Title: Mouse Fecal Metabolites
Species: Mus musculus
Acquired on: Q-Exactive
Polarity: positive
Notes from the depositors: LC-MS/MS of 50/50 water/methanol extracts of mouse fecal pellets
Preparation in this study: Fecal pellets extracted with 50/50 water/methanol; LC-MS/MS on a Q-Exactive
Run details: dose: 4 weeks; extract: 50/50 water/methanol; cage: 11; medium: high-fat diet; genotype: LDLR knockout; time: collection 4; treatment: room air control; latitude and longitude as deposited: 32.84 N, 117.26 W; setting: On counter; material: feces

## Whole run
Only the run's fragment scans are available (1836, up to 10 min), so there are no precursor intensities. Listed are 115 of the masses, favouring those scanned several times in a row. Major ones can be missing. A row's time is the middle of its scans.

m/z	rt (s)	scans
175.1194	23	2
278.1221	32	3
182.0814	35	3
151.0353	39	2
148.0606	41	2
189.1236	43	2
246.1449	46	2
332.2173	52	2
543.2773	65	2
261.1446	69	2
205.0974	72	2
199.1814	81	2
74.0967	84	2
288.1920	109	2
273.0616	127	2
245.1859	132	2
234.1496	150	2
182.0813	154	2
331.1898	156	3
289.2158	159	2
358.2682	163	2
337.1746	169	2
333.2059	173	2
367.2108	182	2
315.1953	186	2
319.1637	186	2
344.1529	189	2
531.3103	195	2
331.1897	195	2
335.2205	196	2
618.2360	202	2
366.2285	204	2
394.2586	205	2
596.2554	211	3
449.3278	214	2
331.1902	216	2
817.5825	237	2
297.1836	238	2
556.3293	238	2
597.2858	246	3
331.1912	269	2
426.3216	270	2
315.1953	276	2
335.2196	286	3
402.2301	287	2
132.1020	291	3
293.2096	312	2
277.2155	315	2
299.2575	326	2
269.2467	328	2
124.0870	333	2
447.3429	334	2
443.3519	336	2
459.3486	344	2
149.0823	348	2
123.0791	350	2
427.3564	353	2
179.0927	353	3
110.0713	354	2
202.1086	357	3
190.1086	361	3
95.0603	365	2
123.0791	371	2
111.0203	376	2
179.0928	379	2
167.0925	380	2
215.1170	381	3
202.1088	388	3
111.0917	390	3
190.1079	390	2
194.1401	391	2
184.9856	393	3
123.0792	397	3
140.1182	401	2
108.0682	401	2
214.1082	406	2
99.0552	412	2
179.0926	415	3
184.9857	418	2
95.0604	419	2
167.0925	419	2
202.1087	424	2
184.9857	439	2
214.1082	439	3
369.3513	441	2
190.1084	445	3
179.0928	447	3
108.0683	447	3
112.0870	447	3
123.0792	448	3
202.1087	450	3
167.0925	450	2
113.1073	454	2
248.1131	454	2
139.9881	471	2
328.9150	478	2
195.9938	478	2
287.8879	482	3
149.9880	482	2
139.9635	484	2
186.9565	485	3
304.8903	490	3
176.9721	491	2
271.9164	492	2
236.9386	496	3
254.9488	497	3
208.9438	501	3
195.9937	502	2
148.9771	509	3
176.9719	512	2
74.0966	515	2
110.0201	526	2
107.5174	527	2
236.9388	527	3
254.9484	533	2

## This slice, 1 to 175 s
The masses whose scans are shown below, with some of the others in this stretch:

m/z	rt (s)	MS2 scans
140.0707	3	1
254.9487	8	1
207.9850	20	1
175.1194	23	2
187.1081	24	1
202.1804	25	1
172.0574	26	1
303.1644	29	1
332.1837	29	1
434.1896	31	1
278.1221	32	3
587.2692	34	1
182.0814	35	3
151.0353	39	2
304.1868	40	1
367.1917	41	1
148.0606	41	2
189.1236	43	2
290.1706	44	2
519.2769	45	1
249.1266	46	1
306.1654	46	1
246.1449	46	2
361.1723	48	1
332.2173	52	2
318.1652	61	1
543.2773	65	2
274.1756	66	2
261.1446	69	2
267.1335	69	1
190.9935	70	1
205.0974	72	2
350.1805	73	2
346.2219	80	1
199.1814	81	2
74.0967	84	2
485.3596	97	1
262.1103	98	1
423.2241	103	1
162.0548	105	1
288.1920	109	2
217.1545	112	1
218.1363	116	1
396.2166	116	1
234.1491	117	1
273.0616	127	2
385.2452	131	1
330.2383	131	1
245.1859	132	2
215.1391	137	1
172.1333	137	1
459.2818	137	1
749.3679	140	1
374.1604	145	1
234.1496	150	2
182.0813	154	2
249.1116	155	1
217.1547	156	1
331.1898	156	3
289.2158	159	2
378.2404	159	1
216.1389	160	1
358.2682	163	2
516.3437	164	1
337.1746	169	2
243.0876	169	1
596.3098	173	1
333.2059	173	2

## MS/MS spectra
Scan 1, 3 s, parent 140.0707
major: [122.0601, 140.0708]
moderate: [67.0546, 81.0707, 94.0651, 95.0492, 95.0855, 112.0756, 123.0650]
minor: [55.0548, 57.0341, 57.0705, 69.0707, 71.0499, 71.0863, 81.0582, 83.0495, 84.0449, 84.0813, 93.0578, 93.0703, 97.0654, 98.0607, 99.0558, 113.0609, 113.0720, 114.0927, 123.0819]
Ion formula C7H10NO2+; adduct and structure open.
Annotated peaks:
  140.0708: C7H10NO2+ (precursor)
  122.0601: C7H8NO+ (H2O lost)
  112.0756: C6H10NO+ (CO lost)
  98.0607: C5H8NO+ (C2H2O lost)
  97.0654: C6H9O+ (HNCO lost)
  95.0492: C6H7O+ (CH3NO lost)
  94.0651: C6H8N+ (CH2O2 lost)
  84.0813: C5H10N+ (C2O2 lost)
  84.0449: C4H6NO+ (C3H4O lost)
  81.0707: C6H9+ (CHNO2 lost)
  71.0499: C4H7O+ (C3H3NO lost)
  69.0707: C5H9+ (C2HNO2 lost)
  67.0546: C5H7+ (C2H3NO2 lost)
  57.0705: C4H9+ (C3HNO2 lost)

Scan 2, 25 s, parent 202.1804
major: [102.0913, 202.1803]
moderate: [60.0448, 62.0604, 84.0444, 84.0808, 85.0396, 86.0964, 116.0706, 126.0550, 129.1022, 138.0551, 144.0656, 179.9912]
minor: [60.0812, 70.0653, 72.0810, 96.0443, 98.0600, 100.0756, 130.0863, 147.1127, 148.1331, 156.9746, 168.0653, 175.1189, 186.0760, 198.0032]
Tentatively 4-Hydroxy-1-(2-hydroxyethyl)-2,2,6,6-tetramethylpiperidine, CC1(C)CC(O)CC(C)(C)N1CCO or a related isomer (C11H23NO2, [M+H]+).
Annotated peaks:
  202.1803: C11H24NO2+ (precursor)
  148.1331: C7H18NO2+ (C4H6 lost)
  130.0863: C6H12NO2+ (C5H12 lost)
  116.0706: C5H10NO2+ (C6H14 lost)
  102.0913: C5H12NO+ (C6H12O lost)
  100.0756: C5H10NO+ (C6H14O lost)
  98.0600: C5H8NO+
  86.0964: C5H12N+ (C6H12O2 lost)
  84.0808: C5H10N+ (C6H14O2 lost)
  84.0444: C4H6NO+
  72.0810: C4H10N+ (C7H14O2 lost)
  70.0653: C4H8N+ (C7H16O2 lost)
  62.0604: C2H8NO+ (C9H16O lost)
  60.0812: C3H10N+ (C8H14O2 lost)
  60.0448: C2H6NO+ (C9H18O lost)
Candidates for C11H23NO2 [M+H]+, with the chance of each:
  0.29 4-Hydroxy-1-(2-hydroxyethyl)-2,2,6,6-tetramethylpiperidine, CC1(C)CC(O)CC(C)(C)N1CCO
  0.05 1-(2-hydroxyethyl)-2,2,5,5-tetramethylpiperidin-4-ol, CC1(C)CN(CCO)C(C)(C)CC1O
  0.04 1-hydroxy-2,2,6-trimethyl-6-propylpiperidin-4-ol, CCCC1(C)CC(O)CC(C)(C)N1O
  0.62 not listed

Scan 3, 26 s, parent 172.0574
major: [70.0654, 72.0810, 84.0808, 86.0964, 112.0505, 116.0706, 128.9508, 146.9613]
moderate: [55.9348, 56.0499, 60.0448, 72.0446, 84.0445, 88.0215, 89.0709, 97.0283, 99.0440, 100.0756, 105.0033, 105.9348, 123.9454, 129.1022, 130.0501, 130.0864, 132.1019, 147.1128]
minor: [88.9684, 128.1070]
Small ions: 130.0501 C5H8NO3+, 116.0706 C5H10NO2+, 72.0810 C4H10N+, 72.0446 C3H6NO+, 70.0654 C4H8N+, 60.0448 C2H6NO+, 56.0499 C3H6N+. Commonly read as 70.0654 (proline immonium), though other structures fit. No confident formula. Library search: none.

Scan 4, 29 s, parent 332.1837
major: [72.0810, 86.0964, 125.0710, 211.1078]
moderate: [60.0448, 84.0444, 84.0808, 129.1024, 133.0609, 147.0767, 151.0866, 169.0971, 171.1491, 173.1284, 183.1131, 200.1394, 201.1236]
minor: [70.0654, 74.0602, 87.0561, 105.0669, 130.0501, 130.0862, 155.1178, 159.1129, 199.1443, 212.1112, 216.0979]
C14H26N3O6+; most likely C14H25N3O6 as [M+H]+. No structure assigned.
Annotated peaks:
  216.0979: C8H14N3O4+ (C6H12O2 lost)
  211.1078: C10H15N2O3+ (C4H11NO3 lost)
  201.1236: C9H17N2O3+ (C5H9NO3 lost)
  200.1394: C9H18N3O2+ (C5H8O4 lost)
  199.1443: C10H19N2O2+ (C4H7NO4 lost)
  183.1131: C9H15N2O2+ (C5H11NO4 lost)
  173.1284: C8H17N2O2+ (C6H9NO4 lost)
  171.1491: C9H19N2O+ (C5H7NO5 lost)
  169.0971: C8H13N2O2+ (C6H13NO4 lost)
  159.1129: C7H15N2O2+ (C7H11NO4 lost)
  155.1178: C8H15N2O+ (C6H11NO5 lost)
  151.0866: C8H11N2O+ (C6H15NO5 lost)
  147.0767: C5H11N2O3+ (C9H15NO3 lost)
  133.0609: C4H9N2O3+ (C10H17NO3 lost)
  130.0862: C6H12NO2+
  130.0501: C5H8NO3+
  129.1024: C6H13N2O+
  125.0710: C6H9N2O+
  105.0669: C3H9N2O2+
  87.0561: C3H7N2O+
  86.0964: C5H12N+
  84.0808: C5H10N+
  84.0444: C4H6NO+
  74.0602: C3H8NO+
  72.0810: C4H10N+
  70.0654: C4H8N+
  60.0448: C2H6NO+

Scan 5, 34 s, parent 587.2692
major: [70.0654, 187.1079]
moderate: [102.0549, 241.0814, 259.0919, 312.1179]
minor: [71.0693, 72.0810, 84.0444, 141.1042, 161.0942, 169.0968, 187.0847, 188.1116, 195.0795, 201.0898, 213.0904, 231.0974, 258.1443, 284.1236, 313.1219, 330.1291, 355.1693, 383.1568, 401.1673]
C24H39N6O11+; most likely C24H38N6O11 as [M+H]+. No structure assigned. Class: Polypeptides.
Annotated peaks:
  401.1673: C16H25N4O8+ (C8H14N2O3 lost)
  330.1291: C13H20N3O7+
  284.1236: C12H18N3O5+
  259.0919: C10H15N2O6+
  258.1443: C11H20N3O4+
  241.0814: C10H13N2O5+
  187.1079: C8H15N2O3+
  102.0549: C4H8NO2+
  84.0444: C4H6NO+
  70.0654: C4H8N+
Candidates for C24H38N6O11 [M+H]+, with the chance of each:
  0.20 CC(NC(=O)C1CCCN1C(=O)C(C)NC(=O)C(C)NC(=O)C(CCC(=O)O)NC(=O)C(N)CCC(=O)O)C(=O)O (in silico)
  0.80 not listed

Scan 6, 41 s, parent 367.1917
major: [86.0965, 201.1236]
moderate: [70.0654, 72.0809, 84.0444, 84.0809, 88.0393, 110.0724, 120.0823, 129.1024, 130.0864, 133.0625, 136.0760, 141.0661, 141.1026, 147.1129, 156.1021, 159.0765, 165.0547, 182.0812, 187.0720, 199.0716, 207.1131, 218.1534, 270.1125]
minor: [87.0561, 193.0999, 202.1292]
Small ions: 88.0393 C3H6NO2+, 87.0561 C3H7N2O+, 86.0965 C5H12N+, 84.0809 C5H10N+, 84.0444 C4H6NO+, 72.0809 C4H10N+, 70.0654 C4H8N+. Commonly read as 86.0965 (leucine or isoleucine immonium), 84.0809 (lysine or pipecolate immonium), 70.0654 (proline immonium), though other structures fit. No confident formula. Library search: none.

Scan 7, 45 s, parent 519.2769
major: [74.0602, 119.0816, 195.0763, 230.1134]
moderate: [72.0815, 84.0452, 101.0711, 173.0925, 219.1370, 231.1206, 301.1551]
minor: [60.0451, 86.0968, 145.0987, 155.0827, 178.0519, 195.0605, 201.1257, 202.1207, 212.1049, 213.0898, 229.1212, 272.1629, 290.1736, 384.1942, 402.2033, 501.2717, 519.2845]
Small ions: 101.0711 C4H9N2O+, 86.0968 C5H12N+, 84.0452 C4H6NO+, 74.0602 C3H8NO+, 72.0815 C4H10N+. No confident formula. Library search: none.

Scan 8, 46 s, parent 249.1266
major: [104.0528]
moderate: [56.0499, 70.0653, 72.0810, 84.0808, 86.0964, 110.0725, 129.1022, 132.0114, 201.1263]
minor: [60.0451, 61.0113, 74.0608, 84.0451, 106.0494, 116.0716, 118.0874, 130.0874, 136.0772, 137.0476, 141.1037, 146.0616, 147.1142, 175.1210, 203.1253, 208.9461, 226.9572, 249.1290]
Tentative: met-val (C10H20N2O3S, [M+H]+), CSCCC(N)C(=O)NC(C(=O)O)C(C)C, or a close isomer. Belongs to Organic acids and derivatives > Carboxylic acids and derivatives.
Annotated peaks:
  249.1290: C10H21N2O3S+ (precursor)
  129.1022: C6H13N2O+ (C4H8O2S lost)
  118.0874: C5H12NO2+ (C5H9NOS lost)
  116.0716: C5H10NO2+ (C5H11NOS lost)
  104.0528: C4H10NS+ (C6H11NO3 lost)
  86.0964: C5H12N+ (C5H9NO3S lost)
  84.0808: C5H10N+ (C5H11NO3S lost)
  84.0451: C4H6NO+ (C6H15NO2S lost)
  74.0608: C3H8NO+ (C7H13NO2S lost)
  72.0810: C4H10N+ (C6H11NO3S lost)
  70.0653: C4H8N+ (C6H13NO3S lost)
  61.0113: C2H5S+ (C8H16N2O3 lost)
  56.0499: C3H6N+ (C7H15NO3S lost)

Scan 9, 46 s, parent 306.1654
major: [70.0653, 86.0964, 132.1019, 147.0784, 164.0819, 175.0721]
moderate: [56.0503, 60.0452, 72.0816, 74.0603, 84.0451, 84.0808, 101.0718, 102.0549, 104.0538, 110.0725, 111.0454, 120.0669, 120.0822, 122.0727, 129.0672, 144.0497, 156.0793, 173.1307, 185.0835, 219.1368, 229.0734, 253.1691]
Tentatively Ser-Ser-Ile, CCC(C)C(NC(=O)C(CO)NC(=O)C(N)CO)C(=O)O or a related isomer (C12H23N3O6, [M+H]+).
Annotated peaks:
  175.0721: C6H11N2O4+ (C6H13NO2 lost)
  164.0819: C8H10N3O+
  147.0784: C8H9N3+•
  132.1019: C6H14NO2+ (C6H10N2O4 lost)
  122.0727: C8H10O+•
  102.0549: C4H8NO2+
  101.0718: C4H9N2O+
  86.0964: C5H12N+
  84.0808: C5H10N+
  84.0451: C4H6NO+
  74.0603: C3H8NO+
  72.0816: C4H10N+
  70.0653: C4H8N+
  60.0452: C2H6NO+
  56.0503: C3H6N+

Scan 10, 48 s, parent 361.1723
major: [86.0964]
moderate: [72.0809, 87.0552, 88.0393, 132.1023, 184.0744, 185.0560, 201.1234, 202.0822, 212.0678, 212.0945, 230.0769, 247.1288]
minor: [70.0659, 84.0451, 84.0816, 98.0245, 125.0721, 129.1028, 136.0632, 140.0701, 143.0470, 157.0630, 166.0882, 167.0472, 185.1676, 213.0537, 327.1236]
C14H25N4O7+; most likely C14H24N4O7 as [M+H]+. No structure assigned.
Annotated peaks:
  247.1288: C10H19N2O5+ (C4H6N2O2 lost)
  230.0769: C8H12N3O5+ (C6H13NO2 lost)
  212.0945: C13H12N2O+•
  202.0822: C7H12N3O4+ (C7H13NO3 lost)
  201.1234: C9H17N2O3+ (C5H8N2O4 lost)
  185.0560: C7H9N2O4+ (C7H16N2O3 lost)
  140.0701: C7H10NO2+
  132.1023: C6H14NO2+
  129.1028: C6H13N2O+
  125.0721: C6H9N2O+
  98.0245: C4H4NO2+
  88.0393: C3H6NO2+
  87.0552: C3H7N2O+
  86.0964: C5H12N+
  84.0816: C5H10N+
  84.0451: C4H6NO+
  72.0809: C4H10N+
  70.0659: C4H8N+

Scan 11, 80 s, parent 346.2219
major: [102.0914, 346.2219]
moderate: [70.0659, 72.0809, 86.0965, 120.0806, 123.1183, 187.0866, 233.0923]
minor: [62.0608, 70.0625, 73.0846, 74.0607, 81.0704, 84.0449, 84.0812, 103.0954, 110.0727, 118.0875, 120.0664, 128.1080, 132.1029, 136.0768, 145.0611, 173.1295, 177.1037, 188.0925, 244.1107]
C17H32NO6+; most likely C17H31NO6 as [M+H]+. No structure assigned. A better scan would help confirm this.
Annotated peaks:
  346.2219: C17H32NO6+ (precursor)
  136.0768: C8H10NO+
  120.0806: C8H10N+
  102.0914: C5H12NO+
  86.0965: C5H12N+
  84.0812: C5H10N+
  74.0607: C3H8NO+
  72.0809: C4H10N+
  70.0659: C4H8N+
Candidates for C17H31NO6 [M+H]+, with the chance of each:
  0.13 CC1(C)CC(OC(=O)CCC(=O)OCCO)CC(C)(C)N1CCO (in silico)
  0.04 CC1(C)CC(OCCOC(=O)CCC(=O)O)CC(C)(C)N1CCO (in silico)
  0.83 not listed

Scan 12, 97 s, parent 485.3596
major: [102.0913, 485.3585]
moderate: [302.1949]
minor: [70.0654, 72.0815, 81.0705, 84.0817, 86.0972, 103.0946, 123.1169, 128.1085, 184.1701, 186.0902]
Likely CC1(C)CC(OC(=O)CCC(=O)OC2CC(C)(C)N(CCO)C(C)(C)C2)CC(C)(C)N1CCO (C26H48N2O6, [M+H]+).
Annotated peaks:
  485.3585: C26H49N2O6+ (precursor)
  302.1949: C15H28NO5+ (C11H21NO lost)
  184.1701: C11H22NO+
  123.1169: C9H15+
  102.0913: C5H12NO+
  86.0972: C5H12N+
  84.0817: C5H10N+ tetrahydropyridinium (piperidine type)
  70.0654: C4H8N+
Candidates for C26H48N2O6 [M+H]+, with the chance of each:
  0.71 CC1(C)CC(OC(=O)CCC(=O)OC2CC(C)(C)N(CCO)C(C)(C)C2)CC(C)(C)N1CCO
  0.04 CCON1C(C)(C)CC(OC(=O)CCC(=O)OC2CC(C)(C)N(OCC)C(C)(C)C2)CC1(C)C
  0.25 not listed

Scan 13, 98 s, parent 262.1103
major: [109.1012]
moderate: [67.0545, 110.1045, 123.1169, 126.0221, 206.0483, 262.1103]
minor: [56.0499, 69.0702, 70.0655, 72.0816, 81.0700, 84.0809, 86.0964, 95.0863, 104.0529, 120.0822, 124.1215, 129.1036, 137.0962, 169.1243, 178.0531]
Ion formula C11H20NO4S+; adduct and structure open.
Annotated peaks:
  262.1103: C11H20NO4S+ (precursor)
  206.0483: C7H12NO4S+ (C4H8 lost)
  178.0531: C6H12NO3S+ (C5H8O lost)
  126.0221: C2H8NO3S+ (C9H12O lost)
  123.1169: C9H15+ (C2H5NO4S lost)
  109.1012: C8H13+ (C3H7NO4S lost)
  104.0529: C4H10NS+ (C7H10O4 lost)
  86.0964: C5H12N+ (C6H8O4S lost)
  84.0809: C5H10N+ (C6H10O4S lost)
  81.0700: C6H9+ (C5H11NO4S lost)
  69.0702: C5H9+ (C6H11NO4S lost)
  67.0545: C5H7+ (C6H13NO4S lost)

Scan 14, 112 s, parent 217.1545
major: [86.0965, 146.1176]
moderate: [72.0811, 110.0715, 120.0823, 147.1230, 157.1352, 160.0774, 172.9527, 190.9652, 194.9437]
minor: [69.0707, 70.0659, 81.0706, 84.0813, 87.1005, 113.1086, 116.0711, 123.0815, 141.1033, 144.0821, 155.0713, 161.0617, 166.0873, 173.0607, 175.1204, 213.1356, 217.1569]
C10H21N2O3+; most likely C10H20N2O3 as [M+H]+. No structure assigned. Class: Carboxylic acids and derivatives. A better scan would help confirm this.
Annotated peaks:
  217.1569: C10H21N2O3+ (precursor)
  146.1176: C7H16NO2+ (C3H5NO lost)
  86.0965: C5H12N+ (C5H9NO3 lost)
  84.0813: C5H10N+ (C5H11NO3 lost)
  72.0811: C4H10N+ (C6H11NO3 lost)
  70.0659: C4H8N+ (C6H13NO3 lost)
  69.0707: C5H9+ (C5H12N2O3 lost)

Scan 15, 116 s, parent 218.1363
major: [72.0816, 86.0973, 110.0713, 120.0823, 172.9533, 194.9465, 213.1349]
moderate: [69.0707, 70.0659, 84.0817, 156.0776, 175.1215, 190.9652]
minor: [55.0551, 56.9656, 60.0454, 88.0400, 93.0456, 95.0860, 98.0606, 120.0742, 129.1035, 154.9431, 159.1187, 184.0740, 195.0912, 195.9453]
No confident formula. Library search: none.

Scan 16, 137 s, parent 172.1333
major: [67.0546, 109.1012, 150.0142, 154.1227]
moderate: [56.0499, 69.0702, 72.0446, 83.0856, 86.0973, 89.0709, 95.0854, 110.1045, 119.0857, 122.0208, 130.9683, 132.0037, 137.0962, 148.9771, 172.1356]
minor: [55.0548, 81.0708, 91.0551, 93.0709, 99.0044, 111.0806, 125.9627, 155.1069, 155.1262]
Ion formula C9H18NO2+; adduct and structure open.
Annotated peaks:
  155.1069: C9H15O2+ (NH3 lost)
  154.1227: C9H16NO+ (H2O lost)
  137.0962: C9H13O+ (H2O + NH3 lost)
  119.0857: C9H11+ (2 H2O + NH3 lost)
  111.0806: C7H11O+ (C2H7NO lost)
  109.1012: C8H13+ (CH5NO2 lost)
  95.0854: C7H11+ (C2H7NO2 lost)
  93.0709: C7H9+
  91.0551: C7H7+
  86.0973: C5H12N+ (C4H6O2 lost)
  83.0856: C6H11+ (C3H7NO2 lost)
  81.0708: C6H9+ (C3H9NO2 lost)
  72.0446: C3H6NO+ (C6H12O lost)
  69.0702: C5H9+ (C4H9NO2 lost)
  67.0546: C5H7+ (C4H11NO2 lost)
  56.0499: C3H6N+ (C6H12O2 lost)
  55.0548: C4H7+ (C5H11NO2 lost)

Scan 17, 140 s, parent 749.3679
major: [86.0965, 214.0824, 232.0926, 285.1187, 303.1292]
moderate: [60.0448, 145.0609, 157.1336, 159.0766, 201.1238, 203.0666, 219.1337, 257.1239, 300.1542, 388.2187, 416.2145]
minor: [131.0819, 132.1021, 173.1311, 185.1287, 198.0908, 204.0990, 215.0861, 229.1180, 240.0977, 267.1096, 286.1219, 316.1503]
Tentative composition C30H53N8O14+.
Annotated peaks:
  229.1180: C10H17N2O4+
  219.1337: C9H19N2O4+
  201.1238: C9H17N2O3+
  198.0908: C13H12NO+
  185.1287: C9H17N2O2+
  159.0766: C6H11N2O3+
  157.1336: C8H17N2O+
  145.0609: C5H9N2O3+
  132.1021: C6H14NO2+
  131.0819: C5H11N2O2+
  86.0965: C5H12N+
  60.0448: C2H6NO+

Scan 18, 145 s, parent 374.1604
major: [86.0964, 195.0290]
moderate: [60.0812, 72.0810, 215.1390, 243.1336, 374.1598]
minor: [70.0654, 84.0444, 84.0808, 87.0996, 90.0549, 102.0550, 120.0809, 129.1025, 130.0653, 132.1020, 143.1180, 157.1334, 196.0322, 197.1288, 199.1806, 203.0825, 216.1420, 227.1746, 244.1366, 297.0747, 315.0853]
Tentative composition C20H24NO6+.
Annotated peaks:
  374.1598: C20H24NO6+ (precursor)
  315.0853: C17H15O6+ (C3H9N lost)
  297.0747: C17H13O5+
  195.0290: C9H7O5+ (C11H17NO lost)
  132.1020: C6H14NO2+
  120.0809: C8H10N+
  102.0550: C4H8NO2+
  86.0964: C5H12N+
  72.0810: C4H10N+
  70.0654: C4H8N+
  60.0812: C3H10N+

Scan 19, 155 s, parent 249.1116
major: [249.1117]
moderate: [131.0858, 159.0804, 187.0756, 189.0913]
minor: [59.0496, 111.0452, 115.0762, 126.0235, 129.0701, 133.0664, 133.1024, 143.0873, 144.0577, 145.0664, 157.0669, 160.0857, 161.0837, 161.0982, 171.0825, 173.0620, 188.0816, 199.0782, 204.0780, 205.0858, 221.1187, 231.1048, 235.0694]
Ion formula C14H17O4+; adduct and structure open.
Annotated peaks:
  249.1117: C14H17O4+ (precursor)
  221.1187: C13H17O3+ (CO lost)
  205.0858: C12H13O3+ (C2H4O lost)
  204.0780: C12H12O3+•
  189.0913: C12H13O2+ (C2H4O2 lost)
  187.0756: C12H11O2+ (C2H6O2 lost)
  159.0804: C11H11O+ (C3H6O3 lost)
  131.0858: C10H11+ (C4H6O4 lost)
  129.0701: C10H9+ (C4H8O4 lost)
  115.0762: C6H11O2+ (C8H6O2 lost)
  111.0452: C6H7O2+ (C8H10O2 lost)
  59.0496: C3H7O+ (C11H10O3 lost)

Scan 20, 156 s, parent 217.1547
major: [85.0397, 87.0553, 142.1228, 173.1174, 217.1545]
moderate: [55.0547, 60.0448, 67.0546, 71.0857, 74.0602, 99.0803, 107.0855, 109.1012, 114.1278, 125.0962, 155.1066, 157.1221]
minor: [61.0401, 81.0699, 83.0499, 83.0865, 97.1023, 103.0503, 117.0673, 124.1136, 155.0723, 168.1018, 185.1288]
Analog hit: prima-1 | O=C1C2CCN(CC2)C1(CO)CO | [M+NH4]+ | delta +14.0157 | +CH2. That gives C10H17NO3 ([M+NH4]+). The scaffold is a hypothesis.
Annotated peaks:
  217.1545: C10H21N2O3+ (precursor)
  185.1288: C9H17N2O2+ (CH4O lost)
  168.1018: C9H14NO2+
  157.1221: C9H17O2+ (CH4N2O lost)
  142.1228: C8H16NO+ (C2H5NO2 lost)
  125.0962: C8H13O+ (C2H8N2O2 lost)
  114.1278: C7H16N+ (C3H5NO3 lost)
  107.0855: C8H11+
  103.0503: C3H7N2O2+ (C7H14O lost)
  99.0803: C6H11O+ (C4H10N2O2 lost)
  97.1023: C7H13+ (C3H8N2O3 lost)
  87.0553: C3H7N2O+ (C7H14O2 lost)
  85.0397: C3H5N2O+ (C7H16O2 lost)
  83.0865: C6H11+ (C4H10N2O3 lost)
  83.0499: C5H7O+ (C5H14N2O2 lost)
  81.0699: C6H9+ (C4H12N2O3 lost)
  74.0602: C3H8NO+ (C7H13NO2 lost)
  71.0857: C5H11+ (C5H10N2O3 lost)
  60.0448: C2H6NO+ (C8H15NO2 lost)
  55.0547: C4H7+ (C6H14N2O3 lost)

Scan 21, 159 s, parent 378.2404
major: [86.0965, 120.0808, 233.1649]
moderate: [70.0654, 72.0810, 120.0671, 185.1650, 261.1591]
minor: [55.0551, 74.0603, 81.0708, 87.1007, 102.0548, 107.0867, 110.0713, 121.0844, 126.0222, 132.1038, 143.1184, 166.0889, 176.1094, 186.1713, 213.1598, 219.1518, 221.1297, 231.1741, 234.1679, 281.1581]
C20H32N3O4+; most likely C20H31N3O4 as [M+H]+. No structure assigned.
Annotated peaks:
  261.1591: C15H21N2O2+ (C5H11NO2 lost)
  233.1649: C14H21N2O+ (C6H11NO3 lost)
  213.1598: C11H21N2O2+ (C9H11NO2 lost)
  185.1650: C10H21N2O+ (C10H11NO3 lost)
  120.0808: C8H10N+
  86.0965: C5H12N+
  74.0603: C3H8NO+
  72.0810: C4H10N+
  70.0654: C4H8N+
Candidates for C20H31N3O4 [M+H]+, with the chance of each:
  0.23 Ile-Phe-Val, CCC(C)C(N)C(=O)NC(Cc1ccccc1)C(=O)NC(C(=O)O)C(C)C
  0.05 Leu-Phe-Val, CC(C)CC(N)C(=O)NC(Cc1ccccc1)C(=O)NC(C(=O)O)C(C)C
  0.04 Leu-Val-Phe, CC(C)CC(N)C(=O)NC(C(=O)NC(Cc1ccccc1)C(=O)O)C(C)C
  0.68 not listed

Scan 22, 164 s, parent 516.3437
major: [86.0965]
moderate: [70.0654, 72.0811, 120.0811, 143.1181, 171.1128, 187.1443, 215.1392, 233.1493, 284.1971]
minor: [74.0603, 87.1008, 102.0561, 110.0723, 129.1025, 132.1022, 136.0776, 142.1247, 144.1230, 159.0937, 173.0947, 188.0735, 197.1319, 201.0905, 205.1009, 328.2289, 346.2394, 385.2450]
Small ions: 120.0811 C8H10N+, 86.0965 C5H12N+, 74.0603 C3H8NO+, 72.0811 C4H10N+, 70.0654 C4H8N+. Commonly read as 86.0965 (leucine or isoleucine immonium), though other structures fit. No confident formula. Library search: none.

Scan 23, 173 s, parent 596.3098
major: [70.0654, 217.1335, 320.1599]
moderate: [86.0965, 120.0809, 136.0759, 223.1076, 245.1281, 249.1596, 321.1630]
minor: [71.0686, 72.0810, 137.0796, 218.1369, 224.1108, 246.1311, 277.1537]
Ion formula C31H42N5O7+; adduct and structure open. Class: Polypeptides.
Annotated peaks:
  320.1599: C16H22N3O4+
  277.1537: C15H21N2O3+
  249.1596: C14H21N2O2+
  245.1281: C14H17N2O2+
  223.1076: C11H15N2O3+
  217.1335: C13H17N2O+
  136.0759: C8H10NO+
  120.0809: C8H10N+
  86.0965: C5H12N+
  70.0654: C4H8N+

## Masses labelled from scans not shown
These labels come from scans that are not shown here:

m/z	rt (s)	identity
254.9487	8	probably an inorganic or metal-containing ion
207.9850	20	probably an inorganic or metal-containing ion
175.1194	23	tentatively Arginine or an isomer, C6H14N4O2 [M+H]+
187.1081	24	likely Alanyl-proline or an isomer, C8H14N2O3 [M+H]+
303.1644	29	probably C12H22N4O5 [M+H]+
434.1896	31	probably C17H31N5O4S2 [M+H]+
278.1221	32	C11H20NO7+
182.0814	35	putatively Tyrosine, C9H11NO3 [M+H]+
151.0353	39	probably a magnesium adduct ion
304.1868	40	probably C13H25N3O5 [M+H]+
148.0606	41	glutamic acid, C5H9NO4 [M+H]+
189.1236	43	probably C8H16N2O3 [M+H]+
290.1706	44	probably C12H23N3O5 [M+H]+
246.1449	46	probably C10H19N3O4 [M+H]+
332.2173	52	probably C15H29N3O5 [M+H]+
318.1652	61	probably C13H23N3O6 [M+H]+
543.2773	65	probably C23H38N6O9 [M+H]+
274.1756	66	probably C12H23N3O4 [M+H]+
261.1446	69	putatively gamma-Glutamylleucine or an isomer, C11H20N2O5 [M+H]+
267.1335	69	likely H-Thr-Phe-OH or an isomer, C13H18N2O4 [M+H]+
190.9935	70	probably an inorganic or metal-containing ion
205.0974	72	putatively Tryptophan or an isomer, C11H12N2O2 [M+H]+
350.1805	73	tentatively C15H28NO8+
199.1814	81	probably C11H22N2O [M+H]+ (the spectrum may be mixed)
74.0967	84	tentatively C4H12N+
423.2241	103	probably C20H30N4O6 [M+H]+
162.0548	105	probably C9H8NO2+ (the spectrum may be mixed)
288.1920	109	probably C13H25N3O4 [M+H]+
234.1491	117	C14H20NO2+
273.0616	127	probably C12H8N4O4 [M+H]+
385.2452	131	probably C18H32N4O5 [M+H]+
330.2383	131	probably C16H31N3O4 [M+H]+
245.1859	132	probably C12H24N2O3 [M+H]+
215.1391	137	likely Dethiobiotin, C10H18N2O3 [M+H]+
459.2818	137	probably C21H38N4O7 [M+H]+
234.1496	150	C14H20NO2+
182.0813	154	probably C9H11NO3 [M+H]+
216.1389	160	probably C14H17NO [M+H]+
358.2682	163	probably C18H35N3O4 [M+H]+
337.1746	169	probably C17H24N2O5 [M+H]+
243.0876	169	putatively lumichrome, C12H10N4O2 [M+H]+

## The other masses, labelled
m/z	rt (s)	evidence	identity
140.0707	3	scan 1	C7H10NO2+
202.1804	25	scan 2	tentatively 4-Hydroxy-1-(2-hydroxyethyl)-2,2,6,6-tetramethylpiperidine or an isomer, C11H23NO2 [M+H]+, usually a lab contaminant
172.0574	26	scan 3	unknown
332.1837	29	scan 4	probably C14H25N3O6 [M+H]+
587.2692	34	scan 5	probably C24H38N6O11 [M+H]+
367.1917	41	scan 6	unknown
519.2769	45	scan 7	unknown
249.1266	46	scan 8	tentatively met-val or an isomer, C10H20N2O3S [M+H]+
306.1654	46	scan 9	tentatively Ser-Ser-Ile or an isomer, C12H23N3O6 [M+H]+
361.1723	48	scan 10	probably C14H24N4O7 [M+H]+
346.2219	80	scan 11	probably C17H31NO6 [M+H]+
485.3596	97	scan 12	likely CC1(C)CC(OC(=O)CCC(=O)OC2CC(C)(C)N(CCO)C(C)(C)C2)CC(C)(C)N1CCO, C26H48N2O6 [M+H]+, usually a lab contaminant
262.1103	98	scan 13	C11H20NO4S+
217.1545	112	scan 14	probably C10H20N2O3 [M+H]+
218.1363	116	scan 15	unknown
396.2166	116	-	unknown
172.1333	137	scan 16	C9H18NO2+
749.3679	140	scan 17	tentatively C30H53N8O14+
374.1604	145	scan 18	tentatively C20H24NO6+
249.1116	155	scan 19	C14H17O4+
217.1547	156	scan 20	probably C10H17NO3 [M+NH4]+
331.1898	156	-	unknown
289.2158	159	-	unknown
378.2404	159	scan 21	probably C20H31N3O4 [M+H]+
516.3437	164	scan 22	unknown
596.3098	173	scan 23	C31H42N5O7+
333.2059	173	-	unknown